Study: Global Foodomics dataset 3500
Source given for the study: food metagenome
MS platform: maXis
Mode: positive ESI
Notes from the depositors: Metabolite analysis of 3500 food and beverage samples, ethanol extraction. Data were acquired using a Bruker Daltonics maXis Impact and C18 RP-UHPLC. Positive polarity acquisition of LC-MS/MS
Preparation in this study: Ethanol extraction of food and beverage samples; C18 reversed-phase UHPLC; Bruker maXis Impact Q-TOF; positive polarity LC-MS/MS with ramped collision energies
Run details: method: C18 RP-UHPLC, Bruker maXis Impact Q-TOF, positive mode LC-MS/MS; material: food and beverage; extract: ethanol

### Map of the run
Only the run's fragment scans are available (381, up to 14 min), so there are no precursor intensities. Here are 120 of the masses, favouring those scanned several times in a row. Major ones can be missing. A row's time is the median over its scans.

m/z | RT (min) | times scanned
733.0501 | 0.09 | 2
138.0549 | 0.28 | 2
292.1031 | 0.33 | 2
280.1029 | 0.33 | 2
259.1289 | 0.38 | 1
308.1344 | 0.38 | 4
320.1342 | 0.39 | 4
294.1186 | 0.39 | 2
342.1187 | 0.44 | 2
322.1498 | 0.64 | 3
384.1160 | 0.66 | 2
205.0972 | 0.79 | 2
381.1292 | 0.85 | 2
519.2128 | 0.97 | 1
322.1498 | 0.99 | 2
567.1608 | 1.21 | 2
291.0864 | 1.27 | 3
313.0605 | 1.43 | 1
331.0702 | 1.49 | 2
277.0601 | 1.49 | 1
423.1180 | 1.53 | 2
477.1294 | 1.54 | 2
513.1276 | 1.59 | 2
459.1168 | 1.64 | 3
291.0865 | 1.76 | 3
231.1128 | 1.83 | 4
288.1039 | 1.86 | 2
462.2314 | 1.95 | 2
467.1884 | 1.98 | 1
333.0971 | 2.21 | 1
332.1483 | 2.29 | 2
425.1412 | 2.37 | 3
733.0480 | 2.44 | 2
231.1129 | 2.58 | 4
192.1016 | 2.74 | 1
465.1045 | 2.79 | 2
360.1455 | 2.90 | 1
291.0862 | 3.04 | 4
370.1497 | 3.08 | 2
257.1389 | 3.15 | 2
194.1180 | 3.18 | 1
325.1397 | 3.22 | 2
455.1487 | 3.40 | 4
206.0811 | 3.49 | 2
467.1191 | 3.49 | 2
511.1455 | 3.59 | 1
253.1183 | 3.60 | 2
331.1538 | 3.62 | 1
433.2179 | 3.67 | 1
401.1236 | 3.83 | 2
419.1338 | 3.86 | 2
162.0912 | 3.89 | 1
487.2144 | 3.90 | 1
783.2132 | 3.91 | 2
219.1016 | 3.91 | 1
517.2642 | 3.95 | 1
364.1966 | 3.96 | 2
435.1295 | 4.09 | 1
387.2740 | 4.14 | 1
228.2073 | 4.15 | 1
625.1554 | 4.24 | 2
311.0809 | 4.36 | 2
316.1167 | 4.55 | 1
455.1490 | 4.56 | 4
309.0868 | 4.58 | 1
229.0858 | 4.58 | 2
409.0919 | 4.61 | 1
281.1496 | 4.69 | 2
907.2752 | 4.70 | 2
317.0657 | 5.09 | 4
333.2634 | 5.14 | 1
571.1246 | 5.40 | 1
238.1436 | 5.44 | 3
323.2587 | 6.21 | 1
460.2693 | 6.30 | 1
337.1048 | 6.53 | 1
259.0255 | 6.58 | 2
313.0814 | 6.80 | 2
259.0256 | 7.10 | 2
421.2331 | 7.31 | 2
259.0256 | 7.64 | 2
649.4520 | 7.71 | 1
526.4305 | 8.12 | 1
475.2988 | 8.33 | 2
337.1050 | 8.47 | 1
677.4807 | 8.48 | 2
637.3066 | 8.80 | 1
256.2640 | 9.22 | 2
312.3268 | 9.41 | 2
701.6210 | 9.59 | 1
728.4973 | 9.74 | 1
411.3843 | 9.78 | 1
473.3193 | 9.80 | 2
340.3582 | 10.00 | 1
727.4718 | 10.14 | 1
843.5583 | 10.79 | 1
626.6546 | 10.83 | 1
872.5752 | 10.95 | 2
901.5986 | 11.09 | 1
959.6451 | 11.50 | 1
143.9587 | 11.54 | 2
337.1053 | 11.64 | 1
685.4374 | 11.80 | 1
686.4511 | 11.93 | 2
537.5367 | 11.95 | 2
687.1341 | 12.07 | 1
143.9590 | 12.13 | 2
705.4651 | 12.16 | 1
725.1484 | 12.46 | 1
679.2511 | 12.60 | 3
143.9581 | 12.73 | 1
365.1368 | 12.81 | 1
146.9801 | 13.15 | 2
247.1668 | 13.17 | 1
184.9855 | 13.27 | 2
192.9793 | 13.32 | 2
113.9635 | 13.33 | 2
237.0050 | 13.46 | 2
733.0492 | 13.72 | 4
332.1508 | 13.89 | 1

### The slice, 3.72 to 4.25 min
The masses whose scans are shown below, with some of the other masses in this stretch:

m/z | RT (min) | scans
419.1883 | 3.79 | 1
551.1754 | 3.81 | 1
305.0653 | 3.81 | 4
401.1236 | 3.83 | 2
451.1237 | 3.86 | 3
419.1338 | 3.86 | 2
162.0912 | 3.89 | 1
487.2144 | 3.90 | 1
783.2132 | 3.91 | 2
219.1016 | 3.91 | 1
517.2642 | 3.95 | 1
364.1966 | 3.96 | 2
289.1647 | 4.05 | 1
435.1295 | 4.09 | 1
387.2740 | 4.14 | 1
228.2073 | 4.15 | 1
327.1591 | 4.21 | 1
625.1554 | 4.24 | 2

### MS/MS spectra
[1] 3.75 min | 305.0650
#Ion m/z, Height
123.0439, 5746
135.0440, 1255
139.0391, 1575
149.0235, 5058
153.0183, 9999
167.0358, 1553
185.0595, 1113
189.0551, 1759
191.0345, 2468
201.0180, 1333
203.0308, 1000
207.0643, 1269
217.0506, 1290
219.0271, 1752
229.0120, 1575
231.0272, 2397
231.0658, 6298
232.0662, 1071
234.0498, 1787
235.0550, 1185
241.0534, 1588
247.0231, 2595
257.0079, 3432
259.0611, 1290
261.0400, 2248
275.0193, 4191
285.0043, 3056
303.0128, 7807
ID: [M+H]+ of C15H12O7; best candidate, uncertain: Taxifolin, O=C1c2c(O)cc(O)cc2OC(c2ccc(O)c(O)c2)C1O.
Fragment ions: 275.0193 C13H7O7+; 261.0400 C13H9O6+; 247.0231 C12H7O6+; 231.0658 C13H11O4+; 207.0643 C11H11O4+; 191.0345 C10H7O4+; 189.0551 C11H9O3+; 185.0595 C12H9O2+; 153.0183 C7H5O4+; 149.0235 C8H5O3+; 139.0391 C7H7O3+; 135.0440 C8H7O2+; 123.0439 C7H7O2+
Ranked candidates for C15H12O7 [M+H]+: 58% Taxifolin, O=C1c2c(O)cc(O)cc2OC(c2ccc(O)c(O)c2)C1O; 4% O=C1c2c(O)cc(O)cc2OC(c2cc(O)cc(O)c2)C1O; 38% not listed

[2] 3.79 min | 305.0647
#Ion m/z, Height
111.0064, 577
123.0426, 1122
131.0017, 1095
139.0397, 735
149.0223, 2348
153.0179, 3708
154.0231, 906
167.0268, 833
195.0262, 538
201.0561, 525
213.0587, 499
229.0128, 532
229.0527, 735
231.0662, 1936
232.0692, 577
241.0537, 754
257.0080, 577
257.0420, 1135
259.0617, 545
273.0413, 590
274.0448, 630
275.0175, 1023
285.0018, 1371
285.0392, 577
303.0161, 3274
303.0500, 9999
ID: Composition C15H13O7+; not identified further. A better scan would help confirm this.

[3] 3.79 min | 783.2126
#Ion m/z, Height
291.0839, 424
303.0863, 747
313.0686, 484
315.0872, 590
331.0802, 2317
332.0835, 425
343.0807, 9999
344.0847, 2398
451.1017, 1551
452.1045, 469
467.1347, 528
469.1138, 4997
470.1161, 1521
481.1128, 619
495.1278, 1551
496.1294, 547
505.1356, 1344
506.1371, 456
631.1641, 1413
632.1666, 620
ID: Likely formula C38H38O18 ([M+H]+, ion C38H39O18+). Likely class: Flavonoids.
Fragment ions: 631.1641 C30H31O15+; 495.1278 C26H23O10+; 481.1128 C25H21O10+; 469.1138 C24H21O10+; 467.1347 C25H23O9+; 451.1017 C24H19O9+; 343.0807 C18H15O7+; 331.0802 C17H15O7+; 303.0863 C16H15O6+
Ranked candidates for C38H38O18 [M+H]+: 21% COc1cc(C23Oc4cc(O)cc(O)c4C(c4c(cc(O)c5c4OC(c4ccc(O)c(O)c4)C(O)C5)O2)C3OC2OC(CO)C(O)C(O)C2O)cc(OC)c1O; 10% COc1cc(C2=C(OC3OC(CO)C(O)C(O)C3O)C(c3c(O)cc(O)c4c3OC(c3ccc(O)c(O)c3)C(O)C4)c3c(O)cc(O)cc3O2)cc(OC)c1O; 69% not listed

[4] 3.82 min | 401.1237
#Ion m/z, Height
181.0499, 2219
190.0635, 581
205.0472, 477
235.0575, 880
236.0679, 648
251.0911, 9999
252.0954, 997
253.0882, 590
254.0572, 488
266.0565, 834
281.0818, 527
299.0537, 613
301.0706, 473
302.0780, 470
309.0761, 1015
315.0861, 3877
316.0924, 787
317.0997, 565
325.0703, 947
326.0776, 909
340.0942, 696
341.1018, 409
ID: Best ion formula, uncertain: C21H21O8+. This ion alone may not settle the call.
Fragment ions: 341.1018 C19H17O6+; 325.0703 C18H13O6+; 315.0861 C17H15O6+; 309.0761 C18H13O5+; 301.0706 C16H13O6+; 299.0537 C16H11O6+; 251.0911 C13H15O5+; 181.0499 C9H9O4+

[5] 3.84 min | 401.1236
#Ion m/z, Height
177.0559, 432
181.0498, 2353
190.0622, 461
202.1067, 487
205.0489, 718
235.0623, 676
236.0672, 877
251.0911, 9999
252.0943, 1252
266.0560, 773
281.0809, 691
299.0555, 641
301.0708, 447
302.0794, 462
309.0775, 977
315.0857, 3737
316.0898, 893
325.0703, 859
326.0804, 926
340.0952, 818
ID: Composition C21H21O8+; not identified further. This ion alone may not settle the call.
Fragment ions: 325.0703 C18H13O6+; 315.0857 C17H15O6+; 301.0708 C16H13O6+; 299.0555 C16H11O6+; 281.0809 C17H13O4+; 251.0911 C13H15O5+; 205.0489 C11H9O4+; 181.0498 C9H9O4+

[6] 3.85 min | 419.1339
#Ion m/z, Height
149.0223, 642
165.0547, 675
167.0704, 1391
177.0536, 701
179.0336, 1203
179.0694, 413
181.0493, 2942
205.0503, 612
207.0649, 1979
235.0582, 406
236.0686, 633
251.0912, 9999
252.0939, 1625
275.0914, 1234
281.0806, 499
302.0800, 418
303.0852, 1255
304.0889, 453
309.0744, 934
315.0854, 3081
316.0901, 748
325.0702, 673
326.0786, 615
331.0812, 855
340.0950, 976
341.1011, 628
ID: Likely formula C21H22O9 ([M+H]+, ion C21H23O9+).
Fragment ions: 341.1011 C19H17O6+; 331.0812 C17H15O7+; 325.0702 C18H13O6+; 315.0854 C17H15O6+; 309.0744 C18H13O5+; 303.0852 C16H15O6+; 281.0806 C17H13O4+; 275.0914 C15H15O5+; 251.0912 C13H15O5+; 207.0649 C11H11O4+; 205.0503 C11H9O4+; 181.0493 C9H9O4+; 179.0694 C10H11O3+; 179.0336 C9H7O4+; 177.0536 C10H9O3+; 167.0704 C9H11O3+; 165.0547 C9H9O3+; 149.0223 C8H5O3+

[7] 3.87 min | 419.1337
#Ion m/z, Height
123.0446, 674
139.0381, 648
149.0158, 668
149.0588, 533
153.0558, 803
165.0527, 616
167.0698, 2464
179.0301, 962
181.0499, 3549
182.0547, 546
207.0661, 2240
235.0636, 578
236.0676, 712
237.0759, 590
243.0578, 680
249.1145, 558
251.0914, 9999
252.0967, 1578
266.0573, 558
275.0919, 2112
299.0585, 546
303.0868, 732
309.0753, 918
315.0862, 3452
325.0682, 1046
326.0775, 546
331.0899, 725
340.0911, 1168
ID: Likely formula C21H22O9 ([M+H]+, ion C21H23O9+).
Fragment ions: 315.0862 C17H15O6+; 309.0753 C18H13O5+; 303.0868 C16H15O6+; 275.0919 C15H15O5+; 251.0914 C13H15O5+; 237.0759 C12H13O5+; 181.0499 C9H9O4+; 167.0698 C9H11O3+; 149.0588 C9H9O2+; 139.0381 C7H7O3+; 123.0446 C7H7O2+

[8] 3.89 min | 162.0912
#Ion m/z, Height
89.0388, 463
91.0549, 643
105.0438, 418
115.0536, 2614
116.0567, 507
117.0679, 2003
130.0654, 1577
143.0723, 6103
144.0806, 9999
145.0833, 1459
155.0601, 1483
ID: Likely Indole-3-ethanol, OCCc1c[nH]c2ccccc12 (C10H11NO, [M+H]+). Likely class: Indoles and derivatives.
Fragment ions: 144.0806 C10H10N+; 143.0723 C10H9N+•; 130.0654 C9H8N+ indolylmethyl (quinolinium); 115.0536 C9H7+; 91.0549 C7H7+; 89.0388 C7H5+
Ranked candidates for C10H11NO [M+H]+: 77% Indole-3-ethanol, OCCc1c[nH]c2ccccc12; 23% not listed

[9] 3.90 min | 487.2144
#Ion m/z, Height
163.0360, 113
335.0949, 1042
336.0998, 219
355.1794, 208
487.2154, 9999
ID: Likely formula C21H36O11 ([M+Na]+, ion C21H36NaO11+).
Fragment ions: 487.2154 C21H36NaO11+ precursor; 335.0949 C11H20NaO10+; 163.0360 C7H8NaO3+

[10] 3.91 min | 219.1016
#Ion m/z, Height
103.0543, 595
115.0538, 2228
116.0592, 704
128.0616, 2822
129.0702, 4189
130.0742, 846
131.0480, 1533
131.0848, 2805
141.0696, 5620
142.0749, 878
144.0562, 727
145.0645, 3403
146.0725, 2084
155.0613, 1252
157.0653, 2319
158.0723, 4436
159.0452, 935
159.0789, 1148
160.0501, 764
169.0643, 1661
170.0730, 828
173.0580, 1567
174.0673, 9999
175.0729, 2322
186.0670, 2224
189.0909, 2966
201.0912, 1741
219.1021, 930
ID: Composition C13H15O3+; not identified further.
Fragment ions: 219.1021 C13H15O3+ precursor; 201.0912 C13H13O2+; 189.0909 C12H13O2+; 186.0670 C12H10O2+•; 174.0673 C11H10O2+•; 169.0643 C12H9O+; 158.0723 C11H10O+•; 157.0653 C11H9O+; 146.0725 C10H10O+•; 145.0645 C10H9O+; 141.0696 C11H9+; 131.0848 C10H11+; 129.0702 C10H9+; 128.0616 C10H8+•; 115.0538 C9H7+; 103.0543 C8H7+

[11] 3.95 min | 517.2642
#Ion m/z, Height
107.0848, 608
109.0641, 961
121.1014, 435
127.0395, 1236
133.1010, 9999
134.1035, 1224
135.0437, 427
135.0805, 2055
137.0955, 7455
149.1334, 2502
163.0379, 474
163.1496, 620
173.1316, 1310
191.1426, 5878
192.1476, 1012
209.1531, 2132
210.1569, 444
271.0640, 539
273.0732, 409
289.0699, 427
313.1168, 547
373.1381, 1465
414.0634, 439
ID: [M+H]+ of C25H40O11; a weak lead is Gusanlungionoside A, CC1=CC(=O)CC(C)(C)C1C=CC(C)OC1OC(CO)C(O)C(O)C1OC1OC(C)C(O)C(O)C1O or something close to it.
Fragment ions: 209.1531 C13H21O2+; 191.1426 C13H19O+; 173.1316 C13H17+; 163.0379 C9H7O3+; 137.0955 C9H13O+; 135.0805 C9H11O+; 135.0437 C8H7O2+; 133.1010 C10H13+; 127.0395 C6H7O3+; 121.1014 C9H13+; 109.0641 C7H9O+; 107.0848 C8H11+
Ranked candidates for C25H40O11 [M+H]+: 6% Gusanlungionoside A, CC1=CC(=O)CC(C)(C)C1C=CC(C)OC1OC(CO)C(O)C(O)C1OC1OC(C)C(O)C(O)C1O; 4% Eriojaposide B, CC1=CC(=O)CC(C)(C)C1C=CC(C)OC1OC(COC2OC(C)C(O)C(O)C2O)C(O)C(O)C1O; 90% not listed

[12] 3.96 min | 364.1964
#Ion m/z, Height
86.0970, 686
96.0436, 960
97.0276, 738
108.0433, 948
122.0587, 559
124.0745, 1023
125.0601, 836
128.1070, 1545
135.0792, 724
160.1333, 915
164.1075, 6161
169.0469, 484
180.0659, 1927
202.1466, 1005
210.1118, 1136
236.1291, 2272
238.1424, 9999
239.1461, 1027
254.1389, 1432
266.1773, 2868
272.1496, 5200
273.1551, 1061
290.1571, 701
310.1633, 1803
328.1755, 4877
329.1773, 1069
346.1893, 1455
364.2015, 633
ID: Likely formula C16H29NO8 ([M+H]+, ion C16H30NO8+).

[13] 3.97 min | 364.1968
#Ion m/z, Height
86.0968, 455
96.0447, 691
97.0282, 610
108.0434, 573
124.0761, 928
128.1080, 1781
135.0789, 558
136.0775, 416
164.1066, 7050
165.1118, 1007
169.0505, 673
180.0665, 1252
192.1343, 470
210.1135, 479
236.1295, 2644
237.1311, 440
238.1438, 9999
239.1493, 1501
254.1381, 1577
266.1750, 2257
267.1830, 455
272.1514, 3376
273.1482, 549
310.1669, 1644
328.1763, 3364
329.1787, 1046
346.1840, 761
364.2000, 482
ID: Likely formula C16H29NO8 ([M+H]+, ion C16H30NO8+).
Fragment ions: 364.2000 C16H30NO8+ precursor; 328.1763 C16H26NO6+; 266.1750 C15H24NO3+; 254.1381 C13H20NO4+; 238.1438 C13H20NO3+; 164.1066 C10H14NO+; 124.0761 C7H10NO+; 108.0434 C6H6NO+; 97.0282 C5H5O2+; 96.0447 C5H6NO+; 86.0968 C5H12N+

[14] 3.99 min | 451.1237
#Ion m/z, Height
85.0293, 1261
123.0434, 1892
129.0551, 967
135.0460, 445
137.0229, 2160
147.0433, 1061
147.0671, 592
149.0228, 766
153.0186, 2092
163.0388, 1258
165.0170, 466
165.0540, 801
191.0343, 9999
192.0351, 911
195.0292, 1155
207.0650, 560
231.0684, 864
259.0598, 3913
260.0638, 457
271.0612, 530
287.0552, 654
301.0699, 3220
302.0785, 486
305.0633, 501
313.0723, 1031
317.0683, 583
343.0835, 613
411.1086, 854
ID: [M+H]+ of C21H22O11; probably Astilbin, CC1OC(OC2C(=O)c3c(O)cc(O)cc3OC2c2ccc(O)c(O)c2)C(O)C(O)C1O or a near isomer.
Fragment ions: 301.0699 C16H13O6+; 287.0552 C15H11O6+; 259.0598 C14H11O5+; 207.0650 C11H11O4+; 195.0292 C9H7O5+; 191.0343 C10H7O4+; 165.0540 C9H9O3+; 163.0388 C9H7O3+; 153.0186 C7H5O4+; 149.0228 C8H5O3+; 147.0433 C9H7O2+; 137.0229 C7H5O3+; 129.0551 C6H9O3+; 123.0434 C7H7O2+; 85.0293 C4H5O2+

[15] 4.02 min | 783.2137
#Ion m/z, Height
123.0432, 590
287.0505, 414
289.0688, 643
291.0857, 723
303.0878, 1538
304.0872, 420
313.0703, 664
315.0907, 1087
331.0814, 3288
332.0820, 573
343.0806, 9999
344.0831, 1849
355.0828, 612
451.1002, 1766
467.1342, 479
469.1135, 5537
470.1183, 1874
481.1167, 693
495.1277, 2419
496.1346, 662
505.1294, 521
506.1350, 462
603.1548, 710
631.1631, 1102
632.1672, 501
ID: Likely formula C38H38O18 ([M+H]+, ion C38H39O18+).
Fragment ions: 631.1631 C30H31O15+; 603.1548 C25H31O17+; 495.1277 C26H23O10+; 481.1167 C18H25O15+; 469.1135 C24H21O10+; 467.1342 C25H23O9+; 343.0806 C18H15O7+; 331.0814 C17H15O7+; 315.0907 C10H19O11+; 313.0703 C17H13O6+; 291.0857 C15H15O6+; 123.0432 C7H7O2+
Ranked candidates for C38H38O18 [M+H]+: 21% COc1cc(C23Oc4cc(O)cc(O)c4C(c4c(cc(O)c5c4OC(c4ccc(O)c(O)c4)C(O)C5)O2)C3OC2OC(CO)C(O)C(O)C2O)cc(OC)c1O; 10% COc1cc(C2=C(OC3OC(CO)C(O)C(O)C3O)C(c3c(O)cc(O)c4c3OC(c3ccc(O)c(O)c3)C(O)C4)c3c(O)cc(O)cc3O2)cc(OC)c1O; 69% not listed

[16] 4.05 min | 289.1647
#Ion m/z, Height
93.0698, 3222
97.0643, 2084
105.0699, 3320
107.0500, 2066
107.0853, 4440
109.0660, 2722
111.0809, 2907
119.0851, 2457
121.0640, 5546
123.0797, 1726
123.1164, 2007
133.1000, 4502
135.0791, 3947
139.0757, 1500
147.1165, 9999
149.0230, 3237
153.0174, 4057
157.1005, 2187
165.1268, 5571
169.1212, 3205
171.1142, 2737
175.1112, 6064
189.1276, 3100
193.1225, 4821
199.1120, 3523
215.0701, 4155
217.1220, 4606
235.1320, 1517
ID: Likely formula C14H24O6 ([M+H]+, ion C14H25O6+).
Fragment ions: 235.1320 C14H19O3+; 217.1220 C14H17O2+; 199.1120 C14H15O+; 193.1225 C12H17O2+; 189.1276 C13H17O+; 175.1112 C12H15O+; 169.1212 C10H17O2+; 165.1268 C11H17O+; 157.1005 C12H13+; 153.0174 C7H5O4+; 149.0230 C8H5O3+; 147.1165 C11H15+; 139.0757 C8H11O2+; 123.1164 C9H15+; 123.0797 C8H11O+; 121.0640 C8H9O+; 119.0851 C9H11+; 111.0809 C7H11O+; 107.0853 C8H11+; 107.0500 C7H7O+; 105.0699 C8H9+; 97.0643 C6H9O+; 93.0698 C7H9+
Ranked candidates for C14H24O6 [M+H]+: 48% 3,10-dihydroxy-4,9-dimethyldodec-6-enedioic acid, CC(CC=CCC(C)C(O)CC(=O)O)C(O)CC(=O)O; 52% not listed

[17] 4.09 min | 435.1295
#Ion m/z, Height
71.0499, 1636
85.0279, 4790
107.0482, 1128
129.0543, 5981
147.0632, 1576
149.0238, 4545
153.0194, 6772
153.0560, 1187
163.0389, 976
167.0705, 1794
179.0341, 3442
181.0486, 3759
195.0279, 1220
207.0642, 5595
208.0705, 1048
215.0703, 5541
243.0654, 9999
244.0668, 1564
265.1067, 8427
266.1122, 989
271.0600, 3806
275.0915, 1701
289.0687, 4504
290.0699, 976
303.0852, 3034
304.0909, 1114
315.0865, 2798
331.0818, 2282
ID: [M+H]+ of C21H22O10; a weak lead is Engeletin, CC1OC(OC2C(=O)c3c(O)cc(O)cc3OC2c2ccc(O)cc2)C(O)C(O)C1O or something close to it.
Fragment ions: 331.0818 C17H15O7+; 315.0865 C17H15O6+; 303.0852 C16H15O6+; 275.0915 C15H15O5+; 271.0600 C15H11O5+; 265.1067 C14H17O5+; 243.0654 C14H11O4+; 215.0703 C13H11O3+; 207.0642 C11H11O4+; 195.0279 C9H7O5+; 181.0486 C9H9O4+; 179.0341 C9H7O4+; 167.0705 C9H11O3+; 163.0389 C9H7O3+; 149.0238 C8H5O3+; 129.0543 C6H9O3+; 107.0482 C7H7O+; 85.0279 C4H5O2+; 71.0499 C4H7O+

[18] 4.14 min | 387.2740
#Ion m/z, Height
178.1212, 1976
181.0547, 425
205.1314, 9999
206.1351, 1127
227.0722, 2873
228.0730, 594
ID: Composition C20H36N4NaO2+; not identified further. A better scan would help confirm this.
Fragment ions: 205.1314 C10H18N2NaO+; 178.1212 C9H14N4+•

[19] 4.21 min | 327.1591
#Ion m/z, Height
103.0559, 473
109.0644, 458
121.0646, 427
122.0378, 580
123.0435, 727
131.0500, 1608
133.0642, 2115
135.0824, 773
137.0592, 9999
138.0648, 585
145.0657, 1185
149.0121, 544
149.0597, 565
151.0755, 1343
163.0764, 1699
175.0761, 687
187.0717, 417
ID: Composition C20H23O4+; not identified further. May be an in-source fragment.
Fragment ions: 175.0761 C11H11O2+; 151.0755 C9H11O2+; 149.0597 C9H9O2+; 137.0592 C8H9O2+; 133.0642 C9H9O+; 131.0500 C9H7O+; 123.0435 C7H7O2+; 121.0646 C8H9O+; 109.0644 C7H9O+

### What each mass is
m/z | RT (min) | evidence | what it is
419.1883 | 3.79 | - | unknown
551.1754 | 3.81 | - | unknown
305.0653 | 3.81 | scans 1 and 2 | tentatively Taxifolin, C15H12O7 [M+H]+
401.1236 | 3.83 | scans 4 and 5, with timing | probably [M+H-H2O]+ of the molecule that gives 419.1338 (C21H22O9)
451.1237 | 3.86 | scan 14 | likely Astilbin or an isomer, C21H22O11 [M+H]+
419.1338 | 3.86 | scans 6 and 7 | probably C21H22O9 [M+H]+
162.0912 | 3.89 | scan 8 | likely Indole-3-ethanol, C10H11NO [M+H]+
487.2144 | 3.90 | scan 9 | probably C21H36O11 [M+Na]+
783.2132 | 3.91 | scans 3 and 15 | probably C38H38O18 [M+H]+
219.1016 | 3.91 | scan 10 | C13H15O3+
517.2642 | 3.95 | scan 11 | tentatively Gusanlungionoside A or an isomer, C25H40O11 [M+H]+
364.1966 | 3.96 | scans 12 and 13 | probably C16H29NO8 [M+H]+
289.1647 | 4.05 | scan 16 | probably C14H24O6 [M+H]+
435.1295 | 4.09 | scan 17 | tentatively Engeletin or an isomer, C21H22O10 [M+H]+
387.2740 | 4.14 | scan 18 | probably C20H36N4NaO2+
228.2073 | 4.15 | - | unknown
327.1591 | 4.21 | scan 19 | probably C20H23O4+
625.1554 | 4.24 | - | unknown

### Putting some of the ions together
- At 3.86 min, 2 masses probably come from one molecule, C21H22O9: 419.1338 [M+H]+ and 401.1236 [M+H-H2O]+.